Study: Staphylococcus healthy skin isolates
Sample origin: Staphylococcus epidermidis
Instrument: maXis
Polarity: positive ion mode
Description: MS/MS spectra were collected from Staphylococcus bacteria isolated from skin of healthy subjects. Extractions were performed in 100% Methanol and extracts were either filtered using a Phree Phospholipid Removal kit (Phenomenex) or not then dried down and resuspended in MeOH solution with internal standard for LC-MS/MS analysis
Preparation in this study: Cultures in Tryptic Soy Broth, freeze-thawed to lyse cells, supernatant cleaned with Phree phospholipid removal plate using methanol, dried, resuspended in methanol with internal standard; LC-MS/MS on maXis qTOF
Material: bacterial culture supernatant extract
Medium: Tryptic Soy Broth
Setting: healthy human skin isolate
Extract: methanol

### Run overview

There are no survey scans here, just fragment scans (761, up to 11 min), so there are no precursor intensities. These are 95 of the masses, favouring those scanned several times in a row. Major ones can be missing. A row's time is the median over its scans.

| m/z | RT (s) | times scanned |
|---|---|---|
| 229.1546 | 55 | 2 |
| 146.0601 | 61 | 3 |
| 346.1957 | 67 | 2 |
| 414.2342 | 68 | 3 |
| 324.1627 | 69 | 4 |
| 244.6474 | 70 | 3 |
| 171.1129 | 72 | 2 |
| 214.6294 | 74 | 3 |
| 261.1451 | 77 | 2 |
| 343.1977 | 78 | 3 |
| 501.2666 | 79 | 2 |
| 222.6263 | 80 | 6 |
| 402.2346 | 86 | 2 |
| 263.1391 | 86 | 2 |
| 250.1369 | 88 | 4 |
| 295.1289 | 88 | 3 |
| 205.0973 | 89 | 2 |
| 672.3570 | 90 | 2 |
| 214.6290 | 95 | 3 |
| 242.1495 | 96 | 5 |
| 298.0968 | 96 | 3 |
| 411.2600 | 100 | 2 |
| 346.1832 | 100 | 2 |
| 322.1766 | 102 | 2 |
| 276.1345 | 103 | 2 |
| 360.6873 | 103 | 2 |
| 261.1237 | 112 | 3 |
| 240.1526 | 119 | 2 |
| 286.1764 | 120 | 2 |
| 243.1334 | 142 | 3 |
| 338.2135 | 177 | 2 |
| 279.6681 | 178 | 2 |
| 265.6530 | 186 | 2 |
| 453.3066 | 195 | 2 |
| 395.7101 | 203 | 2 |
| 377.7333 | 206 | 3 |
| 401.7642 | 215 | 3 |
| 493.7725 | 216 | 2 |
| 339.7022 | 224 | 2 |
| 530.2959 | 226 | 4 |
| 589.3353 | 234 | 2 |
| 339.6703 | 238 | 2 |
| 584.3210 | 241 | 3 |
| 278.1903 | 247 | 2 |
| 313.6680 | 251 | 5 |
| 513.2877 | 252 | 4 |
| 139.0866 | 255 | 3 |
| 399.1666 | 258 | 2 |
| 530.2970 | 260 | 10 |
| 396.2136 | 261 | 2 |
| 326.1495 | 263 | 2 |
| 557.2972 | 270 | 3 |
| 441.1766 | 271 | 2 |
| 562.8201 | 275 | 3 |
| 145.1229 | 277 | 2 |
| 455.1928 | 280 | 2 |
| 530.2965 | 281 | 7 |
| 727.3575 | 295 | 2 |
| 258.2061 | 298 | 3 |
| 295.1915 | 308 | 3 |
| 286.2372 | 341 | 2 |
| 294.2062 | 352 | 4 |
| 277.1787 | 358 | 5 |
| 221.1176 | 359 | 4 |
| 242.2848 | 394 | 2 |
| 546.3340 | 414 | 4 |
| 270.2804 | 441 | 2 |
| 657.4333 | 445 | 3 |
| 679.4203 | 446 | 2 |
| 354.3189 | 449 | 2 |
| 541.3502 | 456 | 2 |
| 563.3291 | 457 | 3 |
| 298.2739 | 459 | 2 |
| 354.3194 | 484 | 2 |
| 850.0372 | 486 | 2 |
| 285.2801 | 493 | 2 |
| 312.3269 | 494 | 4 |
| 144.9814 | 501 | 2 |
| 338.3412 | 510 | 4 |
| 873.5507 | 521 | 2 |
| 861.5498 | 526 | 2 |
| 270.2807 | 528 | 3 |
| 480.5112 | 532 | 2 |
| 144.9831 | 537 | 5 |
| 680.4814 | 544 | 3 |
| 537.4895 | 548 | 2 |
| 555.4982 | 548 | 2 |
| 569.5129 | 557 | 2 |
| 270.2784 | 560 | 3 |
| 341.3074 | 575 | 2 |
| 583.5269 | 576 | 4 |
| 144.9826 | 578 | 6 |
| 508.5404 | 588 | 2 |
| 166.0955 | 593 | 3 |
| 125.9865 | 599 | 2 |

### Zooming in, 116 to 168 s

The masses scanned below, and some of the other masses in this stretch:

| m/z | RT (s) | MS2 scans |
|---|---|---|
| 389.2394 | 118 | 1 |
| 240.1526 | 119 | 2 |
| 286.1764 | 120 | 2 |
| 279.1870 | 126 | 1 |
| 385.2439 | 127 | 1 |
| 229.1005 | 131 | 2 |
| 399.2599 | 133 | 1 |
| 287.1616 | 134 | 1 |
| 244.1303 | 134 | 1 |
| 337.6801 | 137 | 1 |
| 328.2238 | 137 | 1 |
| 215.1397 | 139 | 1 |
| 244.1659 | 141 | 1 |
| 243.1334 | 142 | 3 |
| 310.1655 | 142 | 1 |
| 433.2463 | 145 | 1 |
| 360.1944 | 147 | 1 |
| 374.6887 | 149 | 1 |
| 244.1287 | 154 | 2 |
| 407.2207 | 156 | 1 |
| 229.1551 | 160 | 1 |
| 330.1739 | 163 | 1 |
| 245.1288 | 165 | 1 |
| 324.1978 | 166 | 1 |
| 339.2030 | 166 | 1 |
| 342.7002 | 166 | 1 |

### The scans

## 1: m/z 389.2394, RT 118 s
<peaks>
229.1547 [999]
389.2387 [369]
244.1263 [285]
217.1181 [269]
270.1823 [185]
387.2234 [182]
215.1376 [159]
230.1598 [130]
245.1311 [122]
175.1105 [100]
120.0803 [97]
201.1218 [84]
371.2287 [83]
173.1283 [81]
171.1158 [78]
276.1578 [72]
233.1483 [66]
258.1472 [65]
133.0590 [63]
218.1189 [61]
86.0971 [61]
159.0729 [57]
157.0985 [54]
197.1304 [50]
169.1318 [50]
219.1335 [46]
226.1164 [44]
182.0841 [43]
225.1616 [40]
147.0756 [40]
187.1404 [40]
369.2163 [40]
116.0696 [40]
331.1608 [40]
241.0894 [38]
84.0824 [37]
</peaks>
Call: Ion C17H33N4O6+, likely [M+H]+ of C17H32N4O6; structure open. This scan alone may not settle the call.
Peaks: 389.2387 C17H33N4O6+ precursor; 371.2287 C17H31N4O5+; 270.1823 C13H24N3O3+; 244.1263 C10H18N3O4+; 233.1483 C10H21N2O4+; 229.1547 C11H21N2O3+; 226.1164 C10H16N3O3+; 225.1616 C12H21N2O2+; 219.1335 C9H19N2O4+; 217.1181 C9H17N2O4+; 215.1376 C10H19N2O3+; 201.1218 C9H17N2O3+; 175.1105 C12H15O+; 173.1283 C8H17N2O2+; 171.1158 C13H15+; 169.1318 C9H17N2O+; 157.0985 C7H13N2O2+; 133.0590 C4H9N2O3+; 120.0803 C8H10N+; 86.0971 C5H12N+

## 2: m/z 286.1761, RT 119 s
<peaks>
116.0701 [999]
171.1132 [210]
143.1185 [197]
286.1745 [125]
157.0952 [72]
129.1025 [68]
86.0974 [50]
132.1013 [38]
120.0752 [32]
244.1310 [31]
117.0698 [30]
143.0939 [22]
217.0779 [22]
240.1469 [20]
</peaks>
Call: Ion formula probably C13H24N3O4+.
Possible structures for C13H23N3O4 [M+H]+ (probability): Ala-Val-Pro, CC(N)C(=O)NC(C(=O)N1CCCC1C(=O)O)C(C)C 0.27; something else 0.73
Peaks: 286.1745 C13H24N3O4+ precursor; 171.1132 C8H15N2O2+; 157.0952 C7H13N2O2+; 143.1185 C7H15N2O+; 129.1025 C6H13N2O+; 116.0701 C5H10NO2+; 86.0974 C5H12N+

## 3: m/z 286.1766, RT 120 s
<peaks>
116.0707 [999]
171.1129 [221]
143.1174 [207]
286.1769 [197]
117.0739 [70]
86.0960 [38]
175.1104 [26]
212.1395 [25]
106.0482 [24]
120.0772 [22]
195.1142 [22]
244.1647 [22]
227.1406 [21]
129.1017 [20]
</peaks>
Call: Ion C13H24N3O4+, likely [M+H]+ of C13H23N3O4; structure open.
Possible structures for C13H23N3O4 [M+H]+ (probability): Ala-Val-Pro, CC(N)C(=O)NC(C(=O)N1CCCC1C(=O)O)C(C)C 0.05; CC(C)CC(N)C(=O)NCC(=O)N1CCCC1C(=O)O 0.05; Gly-Leu-Pro, CC(C)CC(NC(=O)CN)C(=O)N1CCCC1C(=O)O 0.04; something else 0.86
Peaks: 286.1769 C13H24N3O4+ precursor; 171.1129 C8H15N2O2+; 143.1174 C7H15N2O+; 116.0707 C5H10NO2+

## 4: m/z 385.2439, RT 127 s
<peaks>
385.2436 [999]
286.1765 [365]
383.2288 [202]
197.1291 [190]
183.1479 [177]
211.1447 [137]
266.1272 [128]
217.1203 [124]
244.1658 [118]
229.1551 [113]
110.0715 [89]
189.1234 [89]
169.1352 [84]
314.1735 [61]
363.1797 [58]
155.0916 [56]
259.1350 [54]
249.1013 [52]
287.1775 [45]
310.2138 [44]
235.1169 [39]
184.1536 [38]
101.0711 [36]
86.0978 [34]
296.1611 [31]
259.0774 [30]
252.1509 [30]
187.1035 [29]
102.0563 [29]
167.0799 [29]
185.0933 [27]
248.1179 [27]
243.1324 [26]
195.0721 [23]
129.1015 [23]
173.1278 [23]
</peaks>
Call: Ion C18H33N4O5+, likely [M+H]+ of C18H32N4O5; structure open.
Peaks: 385.2436 C18H33N4O5+ precursor; 310.2138 C16H28N3O3+; 296.1611 C14H22N3O4+; 286.1765 C13H24N3O4+; 259.1350 C16H19O3+; 252.1509 C16H18N3+; 244.1658 C11H22N3O3+; 243.1324 C11H19N2O4+; 229.1551 C11H21N2O3+; 217.1203 C9H17N2O4+; 211.1447 C11H19N2O2+; 197.1291 C10H17N2O2+; 195.0721 C4H11N4O5+; 189.1234 C8H17N2O3+; 185.0933 C8H13N2O3+; 183.1479 C10H19N2O+; 173.1278 C8H17N2O2+; 169.1352 C9H17N2O+; 167.0799 C8H11N2O2+; 155.0916 C6H11N4O+; 129.1015 C6H13N2O+; 110.0715 C5H8N3+; 102.0563 C4H8NO2+; 101.0711 C4H9N2O+; 86.0978 C5H12N+

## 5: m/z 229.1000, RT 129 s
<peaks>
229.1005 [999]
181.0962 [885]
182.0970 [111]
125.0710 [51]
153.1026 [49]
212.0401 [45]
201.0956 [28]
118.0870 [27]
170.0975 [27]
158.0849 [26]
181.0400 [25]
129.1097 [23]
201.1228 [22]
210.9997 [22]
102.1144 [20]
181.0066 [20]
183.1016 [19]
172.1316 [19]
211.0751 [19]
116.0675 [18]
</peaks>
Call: Ion C10H17N2O2S+, likely [M+H]+ of C10H16N2O2S; structure open.
Possible structures for C10H16N2O2S [M+H]+ (probability): cyclo(methionylpropyl), CSCCC1NC(=O)C2CCCN2C1=O 0.35; CSCCc1ncc(C(C)C)n(O)c1=O 0.03; something else 0.62
Peaks: 229.1005 C10H17N2O2S+ precursor; 181.0962 C9H13N2O2+; 153.1026 C8H13N2O+; 125.0710 C6H9N2O+

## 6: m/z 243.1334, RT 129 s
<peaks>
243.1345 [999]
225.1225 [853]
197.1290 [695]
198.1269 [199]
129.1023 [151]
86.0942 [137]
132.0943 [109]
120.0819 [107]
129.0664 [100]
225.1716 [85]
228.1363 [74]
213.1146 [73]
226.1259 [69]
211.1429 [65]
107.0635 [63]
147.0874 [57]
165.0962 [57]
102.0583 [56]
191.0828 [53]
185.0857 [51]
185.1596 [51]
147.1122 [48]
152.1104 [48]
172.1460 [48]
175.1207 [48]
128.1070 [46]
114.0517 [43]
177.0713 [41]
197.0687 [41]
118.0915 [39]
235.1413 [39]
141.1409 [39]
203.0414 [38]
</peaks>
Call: Ion C11H19N2O4+, likely [M+H]+ of C11H18N2O4; structure open.
Peaks: 243.1345 C11H19N2O4+ precursor; 225.1225 C11H17N2O3+; 197.1290 C10H17N2O2+; 191.0828 C10H11N2O2+; 147.1122 C6H15N2O2+; 129.1023 C6H13N2O+; 129.0664 C5H9N2O2+; 128.1070 C7H14NO+; 120.0819 C8H10N+

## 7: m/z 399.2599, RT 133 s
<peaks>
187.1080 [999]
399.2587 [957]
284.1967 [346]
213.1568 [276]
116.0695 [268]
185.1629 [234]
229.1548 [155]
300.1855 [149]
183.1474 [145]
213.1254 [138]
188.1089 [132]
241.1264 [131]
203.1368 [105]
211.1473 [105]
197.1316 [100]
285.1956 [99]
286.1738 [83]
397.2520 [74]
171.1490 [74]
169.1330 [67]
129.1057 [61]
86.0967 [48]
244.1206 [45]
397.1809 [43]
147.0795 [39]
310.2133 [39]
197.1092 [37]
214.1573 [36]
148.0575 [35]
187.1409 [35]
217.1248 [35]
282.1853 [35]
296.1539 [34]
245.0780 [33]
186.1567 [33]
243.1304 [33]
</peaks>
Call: Ion C19H35N4O5+, likely [M+H]+ of C19H34N4O5; structure open.
Peaks: 399.2587 C19H35N4O5+ precursor; 286.1738 C13H24N3O4+; 285.1956 C18H25N2O+; 284.1967 C14H26N3O3+; 241.1264 C10H17N4O3+; 229.1548 C11H21N2O3+; 211.1473 C16H19+; 203.1368 C9H19N2O3+; 197.1316 C15H17+; 187.1080 C8H15N2O3+; 185.1629 C10H21N2O+; 183.1474 C10H19N2O+; 171.1490 C9H19N2O+; 169.1330 C9H17N2O+; 116.0695 C5H10NO2+; 86.0967 C5H12N+

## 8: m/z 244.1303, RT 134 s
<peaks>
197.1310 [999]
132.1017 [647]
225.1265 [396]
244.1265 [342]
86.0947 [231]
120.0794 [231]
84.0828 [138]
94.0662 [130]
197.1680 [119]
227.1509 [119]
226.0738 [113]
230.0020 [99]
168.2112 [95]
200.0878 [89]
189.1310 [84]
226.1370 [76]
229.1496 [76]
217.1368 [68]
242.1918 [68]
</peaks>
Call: Ion formula probably C10H18N3O4+. This scan alone may not settle the call.

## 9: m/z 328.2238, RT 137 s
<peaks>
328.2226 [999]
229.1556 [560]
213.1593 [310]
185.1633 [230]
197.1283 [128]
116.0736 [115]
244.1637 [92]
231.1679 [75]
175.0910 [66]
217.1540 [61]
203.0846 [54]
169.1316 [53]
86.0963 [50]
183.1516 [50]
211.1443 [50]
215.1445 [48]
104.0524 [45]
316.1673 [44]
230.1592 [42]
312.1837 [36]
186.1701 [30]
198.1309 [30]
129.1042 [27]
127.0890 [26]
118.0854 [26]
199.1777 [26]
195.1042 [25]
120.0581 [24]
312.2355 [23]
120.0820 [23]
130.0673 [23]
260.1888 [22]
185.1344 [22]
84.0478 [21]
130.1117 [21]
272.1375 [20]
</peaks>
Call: Ion C16H30N3O4+, likely [M+H]+ of C16H29N3O4; structure open.
Possible structures for C16H29N3O4 [M+H]+ (probability): Val-Leu-Pro, CC(C)CC(NC(=O)C(N)C(C)C)C(=O)N1CCCC1C(=O)O 0.06; Diprotin B, CC(C)CC(NC(=O)C1CCCN1C(=O)C(N)C(C)C)C(=O)O 0.05; Ile-Val-Pro, CCC(C)C(N)C(=O)NC(C(=O)N1CCCC1C(=O)O)C(C)C 0.03; something else 0.86
Peaks: 328.2226 C16H30N3O4+ precursor; 244.1637 C11H22N3O3+; 231.1679 C11H23N2O3+; 229.1556 C11H21N2O3+; 217.1540 C10H21N2O3+; 215.1445 C15H19O+; 213.1593 C11H21N2O2+; 211.1443 C11H19N2O2+; 197.1283 C10H17N2O2+; 185.1633 C10H21N2O+; 169.1316 C9H17N2O+; 120.0820 C8H10N+; 118.0854 C5H12NO2+; 86.0963 C5H12N+

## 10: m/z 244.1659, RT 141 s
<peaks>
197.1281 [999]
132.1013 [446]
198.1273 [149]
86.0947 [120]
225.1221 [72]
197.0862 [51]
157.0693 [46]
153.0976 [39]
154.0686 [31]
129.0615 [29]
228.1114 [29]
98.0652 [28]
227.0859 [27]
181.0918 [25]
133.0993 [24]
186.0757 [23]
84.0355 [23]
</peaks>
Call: Fragments with one fitting formula: 86.0947 C5H12N+. Candidate ion formulas, none certain: C11H22N3O3+, score 0.12. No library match.

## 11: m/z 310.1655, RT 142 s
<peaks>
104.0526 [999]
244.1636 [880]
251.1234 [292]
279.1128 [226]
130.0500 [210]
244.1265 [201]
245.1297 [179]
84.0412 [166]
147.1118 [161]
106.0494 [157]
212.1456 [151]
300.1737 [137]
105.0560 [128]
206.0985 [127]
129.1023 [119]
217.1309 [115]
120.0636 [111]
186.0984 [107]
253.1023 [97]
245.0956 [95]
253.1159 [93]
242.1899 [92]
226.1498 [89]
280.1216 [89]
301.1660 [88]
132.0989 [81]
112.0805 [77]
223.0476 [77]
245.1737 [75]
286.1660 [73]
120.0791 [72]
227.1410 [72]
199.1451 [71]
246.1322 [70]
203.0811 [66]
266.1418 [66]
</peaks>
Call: Fragments with one fitting formula: 120.0636 C4H10NO3+, 106.0494 C3H8NO3+. No formula scored well. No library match.

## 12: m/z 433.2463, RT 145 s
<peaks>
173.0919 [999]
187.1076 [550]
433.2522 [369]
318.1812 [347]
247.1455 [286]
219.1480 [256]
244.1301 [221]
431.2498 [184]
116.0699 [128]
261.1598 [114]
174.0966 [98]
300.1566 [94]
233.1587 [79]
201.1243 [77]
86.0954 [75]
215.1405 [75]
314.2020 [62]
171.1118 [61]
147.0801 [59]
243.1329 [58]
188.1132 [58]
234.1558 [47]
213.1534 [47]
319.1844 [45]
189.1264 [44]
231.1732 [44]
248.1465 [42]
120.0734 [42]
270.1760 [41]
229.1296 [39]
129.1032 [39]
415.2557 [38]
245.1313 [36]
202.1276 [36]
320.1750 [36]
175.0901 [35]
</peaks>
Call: [M+H]+ of C22H32N4O5; a weak lead is CC(NC(=O)C(NC(=O)C(N)Cc1ccccc1)C(C)C)C(=O)N1CCCC1C(=O)O or something close to it.
Possible structures for C22H32N4O5 [M+H]+ (probability): CC(NC(=O)C(NC(=O)C(N)Cc1ccccc1)C(C)C)C(=O)N1CCCC1C(=O)O 0.38; something else 0.62
Peaks: 318.1812 C17H24N3O3+; 261.1598 C15H21N2O2+; 243.1329 C11H19N2O4+; 233.1587 C9H21N4O3+; 231.1732 C16H23O+; 219.1480 C13H19N2O+; 201.1243 C9H17N2O3+; 189.1264 C13H17O+; 187.1076 C8H15N2O3+; 173.0919 C7H13N2O3+; 171.1118 C8H15N2O2+; 147.0801 C10H11O+; 116.0699 C5H10NO2+; 86.0954 C5H12N+

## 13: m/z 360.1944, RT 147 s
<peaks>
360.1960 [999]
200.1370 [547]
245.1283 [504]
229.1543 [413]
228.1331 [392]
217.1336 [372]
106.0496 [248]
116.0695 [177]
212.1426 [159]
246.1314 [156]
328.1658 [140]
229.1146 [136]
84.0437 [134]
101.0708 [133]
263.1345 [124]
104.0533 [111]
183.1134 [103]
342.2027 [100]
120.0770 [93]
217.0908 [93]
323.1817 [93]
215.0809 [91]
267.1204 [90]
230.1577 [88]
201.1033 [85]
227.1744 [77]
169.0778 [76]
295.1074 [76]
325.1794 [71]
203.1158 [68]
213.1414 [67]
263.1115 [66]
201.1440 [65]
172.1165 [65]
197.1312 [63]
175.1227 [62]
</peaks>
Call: Losses from the precursor: CH4O to 328.1658. Fragments with one fitting formula: 116.0695 C5H10NO2+, 101.0708 C4H9N2O+. Candidate ion formulas, none certain: C16H30N3O4S+, score 0.10. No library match.

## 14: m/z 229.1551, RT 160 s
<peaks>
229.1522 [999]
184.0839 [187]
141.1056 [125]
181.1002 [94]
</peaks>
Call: The ion is C11H21N2O3+. This scan alone may not settle the call.

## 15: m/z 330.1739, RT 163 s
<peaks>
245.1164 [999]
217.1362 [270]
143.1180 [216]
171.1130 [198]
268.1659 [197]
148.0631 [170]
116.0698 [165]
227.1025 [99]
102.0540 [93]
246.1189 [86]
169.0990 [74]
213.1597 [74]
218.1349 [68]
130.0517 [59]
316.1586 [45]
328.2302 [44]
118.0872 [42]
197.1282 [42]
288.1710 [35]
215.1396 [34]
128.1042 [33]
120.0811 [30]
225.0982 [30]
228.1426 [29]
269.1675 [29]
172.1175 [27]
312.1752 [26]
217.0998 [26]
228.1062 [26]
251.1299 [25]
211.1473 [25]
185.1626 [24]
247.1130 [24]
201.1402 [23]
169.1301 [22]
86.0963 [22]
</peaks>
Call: Fragments with one fitting formula: 116.0698 C5H10NO2+, 102.0540 C4H8NO2+. No formula scored well. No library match.

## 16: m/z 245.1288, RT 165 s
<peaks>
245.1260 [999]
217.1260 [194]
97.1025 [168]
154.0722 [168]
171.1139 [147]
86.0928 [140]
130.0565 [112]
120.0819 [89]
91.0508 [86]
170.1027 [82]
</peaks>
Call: Ion formula probably C14H17N2O2+.
Peaks: 245.1260 C14H17N2O2+ precursor; 120.0819 C8H10N+; 97.1025 C7H13+; 91.0508 C2H7N2O2+

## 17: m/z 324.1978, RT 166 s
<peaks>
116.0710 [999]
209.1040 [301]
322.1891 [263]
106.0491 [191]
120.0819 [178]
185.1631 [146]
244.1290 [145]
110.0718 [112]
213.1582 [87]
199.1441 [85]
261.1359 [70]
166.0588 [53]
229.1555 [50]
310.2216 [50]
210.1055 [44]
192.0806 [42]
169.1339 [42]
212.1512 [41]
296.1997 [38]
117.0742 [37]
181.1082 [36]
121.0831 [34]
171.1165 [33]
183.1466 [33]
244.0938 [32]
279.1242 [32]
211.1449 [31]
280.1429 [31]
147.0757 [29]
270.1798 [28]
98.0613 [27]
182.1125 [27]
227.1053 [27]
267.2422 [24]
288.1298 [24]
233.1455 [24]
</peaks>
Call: Fragments with one fitting formula: 116.0710 C5H10NO2+, 106.0491 C3H8NO3+. No formula scored well. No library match.

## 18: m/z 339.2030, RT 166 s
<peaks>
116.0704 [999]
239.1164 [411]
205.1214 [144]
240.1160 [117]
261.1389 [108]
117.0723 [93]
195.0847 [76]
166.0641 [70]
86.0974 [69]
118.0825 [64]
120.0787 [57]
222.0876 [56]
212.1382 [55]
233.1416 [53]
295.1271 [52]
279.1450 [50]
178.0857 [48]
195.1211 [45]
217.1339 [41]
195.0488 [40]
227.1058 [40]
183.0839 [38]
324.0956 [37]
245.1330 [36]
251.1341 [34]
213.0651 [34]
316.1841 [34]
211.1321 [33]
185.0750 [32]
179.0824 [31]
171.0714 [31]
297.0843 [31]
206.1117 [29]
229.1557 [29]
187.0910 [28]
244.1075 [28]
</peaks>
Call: Ion formula probably C16H27N4O4+.
Peaks: 279.1450 C13H19N4O3+; 239.1164 C15H15N2O+; 233.1416 C12H17N4O+; 222.0876 C10H12N3O3+; 217.1339 C13H17N2O+; 212.1382 C10H18N3O2+; 205.1214 C13H17O2+; 178.0857 C10H12NO2+; 166.0641 C12H8N+; 116.0704 C5H10NO2+; 86.0974 C5H12N+

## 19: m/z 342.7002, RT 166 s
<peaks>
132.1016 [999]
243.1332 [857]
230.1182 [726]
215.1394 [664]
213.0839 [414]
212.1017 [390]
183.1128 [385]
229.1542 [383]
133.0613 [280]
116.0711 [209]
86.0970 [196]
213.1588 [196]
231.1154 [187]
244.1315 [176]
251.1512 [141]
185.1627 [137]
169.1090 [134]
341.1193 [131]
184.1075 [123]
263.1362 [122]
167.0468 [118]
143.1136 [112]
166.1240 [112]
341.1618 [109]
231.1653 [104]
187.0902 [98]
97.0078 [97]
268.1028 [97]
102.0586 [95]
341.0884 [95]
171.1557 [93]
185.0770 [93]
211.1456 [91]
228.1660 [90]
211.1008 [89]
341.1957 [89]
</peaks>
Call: Fragments with one fitting formula: 116.0711 C5H10NO2+, 86.0970 C5H12N+. Commonly read as 86.0970 (leucine or isoleucine immonium), though other structures fit. No formula scored well. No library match.

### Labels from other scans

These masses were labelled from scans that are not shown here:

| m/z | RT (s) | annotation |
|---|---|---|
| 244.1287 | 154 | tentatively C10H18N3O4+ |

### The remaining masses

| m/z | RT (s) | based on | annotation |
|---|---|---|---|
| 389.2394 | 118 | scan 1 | probably C17H32N4O6 [M+H]+ |
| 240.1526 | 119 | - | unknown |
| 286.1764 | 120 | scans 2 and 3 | probably C13H23N3O4 [M+H]+ |
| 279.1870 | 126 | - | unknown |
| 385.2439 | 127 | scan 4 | probably C18H32N4O5 [M+H]+ |
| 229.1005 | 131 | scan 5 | probably C10H16N2O2S [M+H]+ |
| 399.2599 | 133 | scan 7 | probably C19H34N4O5 [M+H]+ |
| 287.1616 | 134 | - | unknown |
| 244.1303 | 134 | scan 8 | tentatively C10H18N3O4+ |
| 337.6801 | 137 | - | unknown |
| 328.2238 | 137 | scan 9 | probably C16H29N3O4 [M+H]+ |
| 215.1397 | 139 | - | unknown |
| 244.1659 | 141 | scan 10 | unknown |
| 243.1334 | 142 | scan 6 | probably C11H18N2O4 [M+H]+ |
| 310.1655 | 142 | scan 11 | unknown |
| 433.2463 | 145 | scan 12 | tentatively CC(NC(=O)C(NC(=O)C(N)Cc1ccccc1)C(C)C)C(=O)N1CCCC1C(=O)O or an isomer, C22H32N4O5 [M+H]+ |
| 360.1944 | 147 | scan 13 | unknown |
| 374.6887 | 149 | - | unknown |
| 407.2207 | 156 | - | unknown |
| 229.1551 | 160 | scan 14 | probably C11H21N2O3+ |
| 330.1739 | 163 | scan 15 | unknown |
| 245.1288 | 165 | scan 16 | tentatively C14H17N2O2+ |
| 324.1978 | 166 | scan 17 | unknown |
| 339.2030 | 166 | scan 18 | tentatively C16H27N4O4+ |
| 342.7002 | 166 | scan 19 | unknown |